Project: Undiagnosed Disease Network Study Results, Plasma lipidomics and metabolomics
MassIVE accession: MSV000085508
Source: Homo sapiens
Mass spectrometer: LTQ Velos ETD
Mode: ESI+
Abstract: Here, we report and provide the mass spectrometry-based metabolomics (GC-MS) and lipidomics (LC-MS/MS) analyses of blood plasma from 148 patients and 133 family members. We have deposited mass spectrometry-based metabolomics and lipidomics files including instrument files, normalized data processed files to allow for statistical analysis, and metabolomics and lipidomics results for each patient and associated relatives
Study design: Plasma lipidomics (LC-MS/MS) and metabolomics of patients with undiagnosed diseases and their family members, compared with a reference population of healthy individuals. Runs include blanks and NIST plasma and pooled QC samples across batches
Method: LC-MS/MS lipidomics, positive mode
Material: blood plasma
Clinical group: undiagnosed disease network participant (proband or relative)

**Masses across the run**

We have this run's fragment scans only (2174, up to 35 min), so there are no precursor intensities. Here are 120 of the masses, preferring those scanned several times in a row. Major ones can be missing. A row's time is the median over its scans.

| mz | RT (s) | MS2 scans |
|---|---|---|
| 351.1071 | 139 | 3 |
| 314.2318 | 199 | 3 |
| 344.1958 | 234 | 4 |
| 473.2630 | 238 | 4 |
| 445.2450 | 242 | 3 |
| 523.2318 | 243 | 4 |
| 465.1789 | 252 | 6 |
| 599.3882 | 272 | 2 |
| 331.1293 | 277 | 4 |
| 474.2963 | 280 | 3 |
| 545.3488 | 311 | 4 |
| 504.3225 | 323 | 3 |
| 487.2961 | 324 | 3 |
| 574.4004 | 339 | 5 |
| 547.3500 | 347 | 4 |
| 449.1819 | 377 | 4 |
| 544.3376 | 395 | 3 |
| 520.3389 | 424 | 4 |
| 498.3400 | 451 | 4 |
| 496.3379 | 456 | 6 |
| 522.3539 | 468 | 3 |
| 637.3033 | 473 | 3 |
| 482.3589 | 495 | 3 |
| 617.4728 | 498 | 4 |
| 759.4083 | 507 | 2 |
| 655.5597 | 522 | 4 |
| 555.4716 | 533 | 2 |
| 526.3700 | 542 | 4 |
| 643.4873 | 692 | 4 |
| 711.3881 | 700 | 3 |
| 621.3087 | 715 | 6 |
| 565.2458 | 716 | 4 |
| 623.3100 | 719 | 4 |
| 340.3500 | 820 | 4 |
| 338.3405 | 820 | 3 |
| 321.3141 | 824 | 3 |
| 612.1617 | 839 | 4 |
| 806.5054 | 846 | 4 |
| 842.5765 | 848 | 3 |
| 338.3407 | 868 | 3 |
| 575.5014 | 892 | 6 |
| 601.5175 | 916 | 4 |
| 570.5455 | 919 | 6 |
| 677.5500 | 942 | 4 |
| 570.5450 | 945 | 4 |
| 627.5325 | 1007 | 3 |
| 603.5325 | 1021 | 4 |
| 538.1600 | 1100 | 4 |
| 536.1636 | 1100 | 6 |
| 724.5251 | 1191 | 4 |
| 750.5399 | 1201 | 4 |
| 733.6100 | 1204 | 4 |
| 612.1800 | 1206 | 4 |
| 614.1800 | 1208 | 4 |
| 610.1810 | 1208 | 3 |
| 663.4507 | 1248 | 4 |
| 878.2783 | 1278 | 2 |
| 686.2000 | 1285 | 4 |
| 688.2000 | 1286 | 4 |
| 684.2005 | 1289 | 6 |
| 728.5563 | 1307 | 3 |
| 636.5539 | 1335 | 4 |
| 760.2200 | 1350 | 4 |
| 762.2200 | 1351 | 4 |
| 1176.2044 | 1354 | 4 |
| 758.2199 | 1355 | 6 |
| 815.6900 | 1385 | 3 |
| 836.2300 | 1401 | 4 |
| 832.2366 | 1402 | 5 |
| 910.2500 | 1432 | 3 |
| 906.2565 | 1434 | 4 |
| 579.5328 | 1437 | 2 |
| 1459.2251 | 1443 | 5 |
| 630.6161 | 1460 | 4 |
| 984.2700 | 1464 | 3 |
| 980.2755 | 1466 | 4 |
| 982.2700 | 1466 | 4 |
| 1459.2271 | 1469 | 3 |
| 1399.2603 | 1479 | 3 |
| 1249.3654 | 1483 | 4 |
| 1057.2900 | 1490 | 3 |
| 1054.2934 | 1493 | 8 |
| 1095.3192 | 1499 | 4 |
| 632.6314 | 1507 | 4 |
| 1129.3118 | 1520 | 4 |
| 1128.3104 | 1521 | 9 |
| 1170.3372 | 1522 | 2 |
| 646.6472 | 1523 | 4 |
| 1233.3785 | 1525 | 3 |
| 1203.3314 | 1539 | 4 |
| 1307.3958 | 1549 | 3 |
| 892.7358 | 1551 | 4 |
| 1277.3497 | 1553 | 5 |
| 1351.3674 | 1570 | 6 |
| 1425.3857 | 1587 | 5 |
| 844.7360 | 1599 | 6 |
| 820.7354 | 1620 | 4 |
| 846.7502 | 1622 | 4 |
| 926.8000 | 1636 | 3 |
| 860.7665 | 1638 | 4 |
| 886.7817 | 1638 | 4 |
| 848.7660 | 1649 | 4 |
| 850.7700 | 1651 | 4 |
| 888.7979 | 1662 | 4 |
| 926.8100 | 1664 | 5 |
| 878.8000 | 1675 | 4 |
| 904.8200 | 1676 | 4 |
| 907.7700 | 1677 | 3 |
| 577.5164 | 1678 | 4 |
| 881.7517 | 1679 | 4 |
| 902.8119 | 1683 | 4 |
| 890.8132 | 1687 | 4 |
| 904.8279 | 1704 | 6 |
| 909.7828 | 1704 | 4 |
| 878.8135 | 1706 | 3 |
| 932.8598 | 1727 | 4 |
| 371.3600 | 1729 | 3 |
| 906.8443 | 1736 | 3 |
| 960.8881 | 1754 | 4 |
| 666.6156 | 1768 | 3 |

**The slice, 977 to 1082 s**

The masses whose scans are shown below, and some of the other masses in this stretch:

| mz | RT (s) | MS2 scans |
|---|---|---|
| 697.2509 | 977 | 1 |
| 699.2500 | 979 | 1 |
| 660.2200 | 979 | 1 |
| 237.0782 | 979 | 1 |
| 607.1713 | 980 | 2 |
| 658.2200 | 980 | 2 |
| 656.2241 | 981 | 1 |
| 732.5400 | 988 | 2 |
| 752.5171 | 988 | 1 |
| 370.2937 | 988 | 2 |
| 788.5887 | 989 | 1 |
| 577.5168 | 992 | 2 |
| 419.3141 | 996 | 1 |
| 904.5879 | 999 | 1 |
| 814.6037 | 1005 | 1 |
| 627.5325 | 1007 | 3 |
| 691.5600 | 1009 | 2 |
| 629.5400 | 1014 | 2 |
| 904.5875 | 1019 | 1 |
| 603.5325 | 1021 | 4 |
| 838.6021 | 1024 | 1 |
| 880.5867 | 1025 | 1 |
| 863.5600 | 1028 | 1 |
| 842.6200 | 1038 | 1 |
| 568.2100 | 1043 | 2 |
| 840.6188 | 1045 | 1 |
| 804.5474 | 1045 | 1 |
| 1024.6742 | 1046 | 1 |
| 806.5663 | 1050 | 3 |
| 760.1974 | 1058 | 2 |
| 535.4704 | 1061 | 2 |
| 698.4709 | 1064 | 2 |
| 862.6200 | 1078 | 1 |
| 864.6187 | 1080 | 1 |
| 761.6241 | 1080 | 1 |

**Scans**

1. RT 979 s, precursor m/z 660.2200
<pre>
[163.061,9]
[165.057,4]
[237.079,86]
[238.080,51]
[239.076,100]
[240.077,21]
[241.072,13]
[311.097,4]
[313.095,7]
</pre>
Ranked ion formulas (unconfirmed): C31H38N3O11S+, score 0.09. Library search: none.

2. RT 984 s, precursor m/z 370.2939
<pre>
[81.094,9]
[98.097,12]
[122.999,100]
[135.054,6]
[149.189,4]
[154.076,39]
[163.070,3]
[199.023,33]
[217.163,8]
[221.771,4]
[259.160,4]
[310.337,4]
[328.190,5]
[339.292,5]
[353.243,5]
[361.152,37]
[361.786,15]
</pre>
Ion formula C21H40NO4+; adduct and structure open. A better scan would help confirm this. Some main peaks are unassigned, so the spectrum may be mixed.

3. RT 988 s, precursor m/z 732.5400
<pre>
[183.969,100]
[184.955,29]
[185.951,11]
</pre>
Tentative composition C40H77NO8P+. The selected precursor is its M+2 isotope peak.

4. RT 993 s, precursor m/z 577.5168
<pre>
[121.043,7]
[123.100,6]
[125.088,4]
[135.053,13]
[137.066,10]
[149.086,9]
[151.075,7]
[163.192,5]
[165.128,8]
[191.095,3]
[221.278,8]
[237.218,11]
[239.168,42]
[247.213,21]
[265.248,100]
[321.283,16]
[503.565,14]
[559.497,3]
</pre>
Tentative composition C37H69O4+. A better scan would help confirm this. Some main peaks are unassigned, so the spectrum may be mixed.

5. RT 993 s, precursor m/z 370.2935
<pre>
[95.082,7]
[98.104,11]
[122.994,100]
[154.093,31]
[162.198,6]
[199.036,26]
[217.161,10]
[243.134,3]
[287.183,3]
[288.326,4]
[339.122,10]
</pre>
Tentative composition C21H40NO4+.

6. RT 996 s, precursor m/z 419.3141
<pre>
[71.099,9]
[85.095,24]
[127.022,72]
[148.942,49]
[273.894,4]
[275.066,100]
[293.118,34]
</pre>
Ion formula C26H43O4+; adduct and structure open. A better scan would help confirm this. Some main peaks are unassigned, so the spectrum may be mixed.

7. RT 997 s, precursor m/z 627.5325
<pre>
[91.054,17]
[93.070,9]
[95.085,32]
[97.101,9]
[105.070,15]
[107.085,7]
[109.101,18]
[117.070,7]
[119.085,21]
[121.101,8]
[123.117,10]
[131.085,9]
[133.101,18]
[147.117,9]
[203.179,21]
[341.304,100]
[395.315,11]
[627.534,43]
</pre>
Tentative composition C41H71O4+.
Assigned peaks:
91.054: C7H7+
93.070: C7H9+
95.085: C7H11+
97.101: C7H13+
105.070: C8H9+
107.085: C8H11+
109.101: C8H13+
117.070: C9H9+
119.085: C9H11+
121.101: C9H13+
123.117: C9H15+
131.085: C10H11+
133.101: C10H13+
147.117: C11H15+
203.179: C15H23+
341.304: C21H41O3+
395.315: C24H43O4+
627.534: C41H71O4+ precursor

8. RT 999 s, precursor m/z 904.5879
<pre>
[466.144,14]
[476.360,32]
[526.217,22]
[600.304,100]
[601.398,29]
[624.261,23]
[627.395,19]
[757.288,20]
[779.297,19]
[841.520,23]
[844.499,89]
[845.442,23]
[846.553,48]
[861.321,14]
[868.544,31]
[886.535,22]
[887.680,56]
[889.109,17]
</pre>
Tentative composition C47H87NO13P+. A better scan would help confirm this.

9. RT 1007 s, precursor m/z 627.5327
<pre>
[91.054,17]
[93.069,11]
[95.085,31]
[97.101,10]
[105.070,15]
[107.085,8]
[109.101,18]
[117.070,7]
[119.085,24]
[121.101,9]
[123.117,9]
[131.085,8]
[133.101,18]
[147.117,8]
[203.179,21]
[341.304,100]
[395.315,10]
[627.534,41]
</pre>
Tentative composition C41H71O4+.
Assigned peaks:
91.054: C7H7+
93.069: C7H9+
95.085: C7H11+
97.101: C7H13+
105.070: C8H9+
107.085: C8H11+
109.101: C8H13+
117.070: C9H9+
119.085: C9H11+
121.101: C9H13+
123.117: C9H15+
131.085: C10H11+
133.101: C10H13+
147.117: C11H15+
203.179: C15H23+
341.304: C21H41O3+
395.315: C24H43O4+
627.534: C41H71O4+ precursor

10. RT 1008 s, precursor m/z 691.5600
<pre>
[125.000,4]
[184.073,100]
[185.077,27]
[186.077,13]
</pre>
Likely inorganic or metal-containing ion. A better scan would help confirm this.

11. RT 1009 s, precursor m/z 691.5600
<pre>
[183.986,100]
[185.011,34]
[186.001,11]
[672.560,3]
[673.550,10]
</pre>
Likely inorganic or metal-containing ion.

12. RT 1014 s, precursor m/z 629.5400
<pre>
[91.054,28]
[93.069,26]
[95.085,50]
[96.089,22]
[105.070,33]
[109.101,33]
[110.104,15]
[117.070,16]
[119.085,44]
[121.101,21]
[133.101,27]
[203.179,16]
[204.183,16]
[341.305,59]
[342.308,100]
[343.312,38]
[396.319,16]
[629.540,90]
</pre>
Low-mass fragments fit 133.101 C10H13+, 121.101 C9H13+, 119.085 C9H11+, 117.070 C9H9+, 109.101 C8H13+, 105.070 C8H9+, 95.085 C7H11+, 93.069 C7H9+, 91.054 C7H7+. Often a marker: 91.054 (benzyl or tropylium); isomers are possible. Formula: undetermined. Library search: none.

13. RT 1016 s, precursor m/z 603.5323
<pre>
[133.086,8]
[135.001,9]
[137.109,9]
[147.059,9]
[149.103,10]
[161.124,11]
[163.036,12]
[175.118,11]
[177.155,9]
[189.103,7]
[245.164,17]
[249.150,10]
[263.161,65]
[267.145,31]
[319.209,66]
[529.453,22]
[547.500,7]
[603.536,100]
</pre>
Ion formula C39H71O4+; adduct and structure open. A better scan would help confirm this. Some main peaks are unassigned, so the spectrum may be mixed.

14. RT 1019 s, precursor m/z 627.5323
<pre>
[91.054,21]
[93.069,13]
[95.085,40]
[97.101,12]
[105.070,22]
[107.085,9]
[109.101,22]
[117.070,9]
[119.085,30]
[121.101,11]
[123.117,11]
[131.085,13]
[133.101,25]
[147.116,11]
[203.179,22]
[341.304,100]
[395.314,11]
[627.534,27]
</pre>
Tentative composition C41H71O4+.
Assigned peaks:
91.054: C7H7+
93.069: C7H9+
95.085: C7H11+
97.101: C7H13+
105.070: C8H9+
107.085: C8H11+
109.101: C8H13+
117.070: C9H9+
119.085: C9H11+
121.101: C9H13+
123.117: C9H15+
131.085: C10H11+
133.101: C10H13+
147.116: C11H15+
203.179: C15H23+
341.304: C21H41O3+
395.314: C24H43O4+
627.534: C41H71O4+ precursor

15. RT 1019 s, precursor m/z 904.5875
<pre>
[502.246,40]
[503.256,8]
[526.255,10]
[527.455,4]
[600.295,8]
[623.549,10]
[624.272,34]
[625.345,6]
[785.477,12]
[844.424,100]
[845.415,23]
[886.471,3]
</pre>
Tentative composition C47H87NO13P+. Some main peaks are unassigned, so the spectrum may be mixed.

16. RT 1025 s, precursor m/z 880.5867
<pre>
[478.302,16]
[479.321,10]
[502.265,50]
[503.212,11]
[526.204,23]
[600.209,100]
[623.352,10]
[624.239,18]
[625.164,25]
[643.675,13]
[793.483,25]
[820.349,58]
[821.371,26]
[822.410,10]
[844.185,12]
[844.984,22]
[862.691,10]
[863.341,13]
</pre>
Tentative composition C45H87NO13P+. Some main peaks are unassigned, so the spectrum may be mixed.

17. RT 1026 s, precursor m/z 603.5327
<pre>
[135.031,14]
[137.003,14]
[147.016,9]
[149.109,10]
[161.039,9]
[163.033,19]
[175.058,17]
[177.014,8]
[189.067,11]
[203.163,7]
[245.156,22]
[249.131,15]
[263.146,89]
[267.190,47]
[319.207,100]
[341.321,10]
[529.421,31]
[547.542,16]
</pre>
Tentative composition C39H71O4+.

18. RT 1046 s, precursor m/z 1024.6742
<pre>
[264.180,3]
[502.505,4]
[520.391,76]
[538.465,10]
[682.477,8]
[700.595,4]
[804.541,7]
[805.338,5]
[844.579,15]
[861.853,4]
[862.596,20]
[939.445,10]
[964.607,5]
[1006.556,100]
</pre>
Tentative composition C52H98NO18+. A better scan would help confirm this. Some main peaks are unassigned, so the spectrum may be mixed.

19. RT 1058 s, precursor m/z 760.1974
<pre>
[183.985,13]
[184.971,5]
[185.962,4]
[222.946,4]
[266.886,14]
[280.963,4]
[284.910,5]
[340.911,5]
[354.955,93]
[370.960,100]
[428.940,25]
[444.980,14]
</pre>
Likely siloxane background ion. A better scan would help confirm this.

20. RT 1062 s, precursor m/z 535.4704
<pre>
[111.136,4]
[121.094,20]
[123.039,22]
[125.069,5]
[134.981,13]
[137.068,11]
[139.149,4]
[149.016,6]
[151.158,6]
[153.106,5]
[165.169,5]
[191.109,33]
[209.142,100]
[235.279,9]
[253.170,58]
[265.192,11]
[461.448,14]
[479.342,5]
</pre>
Ion formula C34H63O4+; adduct and structure open. A better scan would help confirm this. Some main peaks are unassigned, so the spectrum may be mixed.

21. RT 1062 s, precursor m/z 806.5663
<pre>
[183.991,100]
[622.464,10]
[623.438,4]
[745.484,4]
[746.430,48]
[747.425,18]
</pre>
Tentative composition C46H81NO8P+.
Assigned peaks:
183.991: C7H5O4P+•

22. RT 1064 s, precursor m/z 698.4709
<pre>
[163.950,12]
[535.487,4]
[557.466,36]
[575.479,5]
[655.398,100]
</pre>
Ion formula C36H70NNaO8P+; adduct and structure open. A better scan would help confirm this. Some main peaks are unassigned, so the spectrum may be mixed.

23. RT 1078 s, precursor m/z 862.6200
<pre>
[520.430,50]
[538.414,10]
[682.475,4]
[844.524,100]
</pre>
Ion formula C46H88NO13+; adduct and structure open. A better scan would help confirm this. Some main peaks are unassigned, so the spectrum may be mixed.

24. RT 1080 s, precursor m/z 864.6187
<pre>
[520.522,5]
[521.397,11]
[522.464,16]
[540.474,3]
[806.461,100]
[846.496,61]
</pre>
Tentative composition C46H88NO13+. The selected precursor is its M+2 isotope peak.

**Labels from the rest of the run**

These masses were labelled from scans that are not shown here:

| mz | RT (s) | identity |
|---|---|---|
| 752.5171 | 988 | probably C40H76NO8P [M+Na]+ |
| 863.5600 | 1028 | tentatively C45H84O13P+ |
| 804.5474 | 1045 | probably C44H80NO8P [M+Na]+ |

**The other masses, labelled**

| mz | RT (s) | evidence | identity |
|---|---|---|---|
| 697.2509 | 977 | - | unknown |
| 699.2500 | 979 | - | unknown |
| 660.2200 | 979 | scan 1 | unknown |
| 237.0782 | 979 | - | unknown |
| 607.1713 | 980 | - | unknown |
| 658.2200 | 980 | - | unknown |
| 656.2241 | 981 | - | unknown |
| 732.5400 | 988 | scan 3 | perhaps an isotope peak of C40H77NO8P+ |
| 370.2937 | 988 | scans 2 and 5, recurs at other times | probably C21H40NO4+ (the spectrum may be mixed) (perhaps background, or a peak's tail) |
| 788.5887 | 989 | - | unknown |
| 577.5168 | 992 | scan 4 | tentatively C37H69O4+ (the spectrum may be mixed) |
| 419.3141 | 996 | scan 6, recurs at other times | probably C26H43O4+ (the spectrum may be mixed) (perhaps background, or a peak's tail) |
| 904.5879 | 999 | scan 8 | tentatively C47H87NO13P+ |
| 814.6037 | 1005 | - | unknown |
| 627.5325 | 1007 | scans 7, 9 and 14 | tentatively C41H71O4+ |
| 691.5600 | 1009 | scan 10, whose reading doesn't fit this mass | unknown |
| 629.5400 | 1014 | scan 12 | unknown |
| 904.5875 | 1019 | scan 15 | tentatively C47H87NO13P+ (the spectrum may be mixed) |
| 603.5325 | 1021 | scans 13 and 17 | probably C39H71O4+ (the spectrum may be mixed) |
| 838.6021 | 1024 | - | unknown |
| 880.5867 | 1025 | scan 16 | tentatively C45H87NO13P+ (the spectrum may be mixed) |
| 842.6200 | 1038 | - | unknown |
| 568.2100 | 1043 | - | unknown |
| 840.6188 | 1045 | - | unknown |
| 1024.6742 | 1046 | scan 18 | tentatively C52H98NO18+ (the spectrum may be mixed) |
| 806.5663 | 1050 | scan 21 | tentatively C46H81NO8P+ |
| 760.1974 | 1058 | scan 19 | probably a siloxane background ion |
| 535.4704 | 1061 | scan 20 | probably C34H63O4+ (the spectrum may be mixed) |
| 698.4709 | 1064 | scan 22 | probably C36H70NNaO8P+ (the spectrum may be mixed) |
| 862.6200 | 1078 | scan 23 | probably C46H88NO13+ (the spectrum may be mixed) |
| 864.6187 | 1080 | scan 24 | perhaps an isotope peak of C46H88NO13+ |
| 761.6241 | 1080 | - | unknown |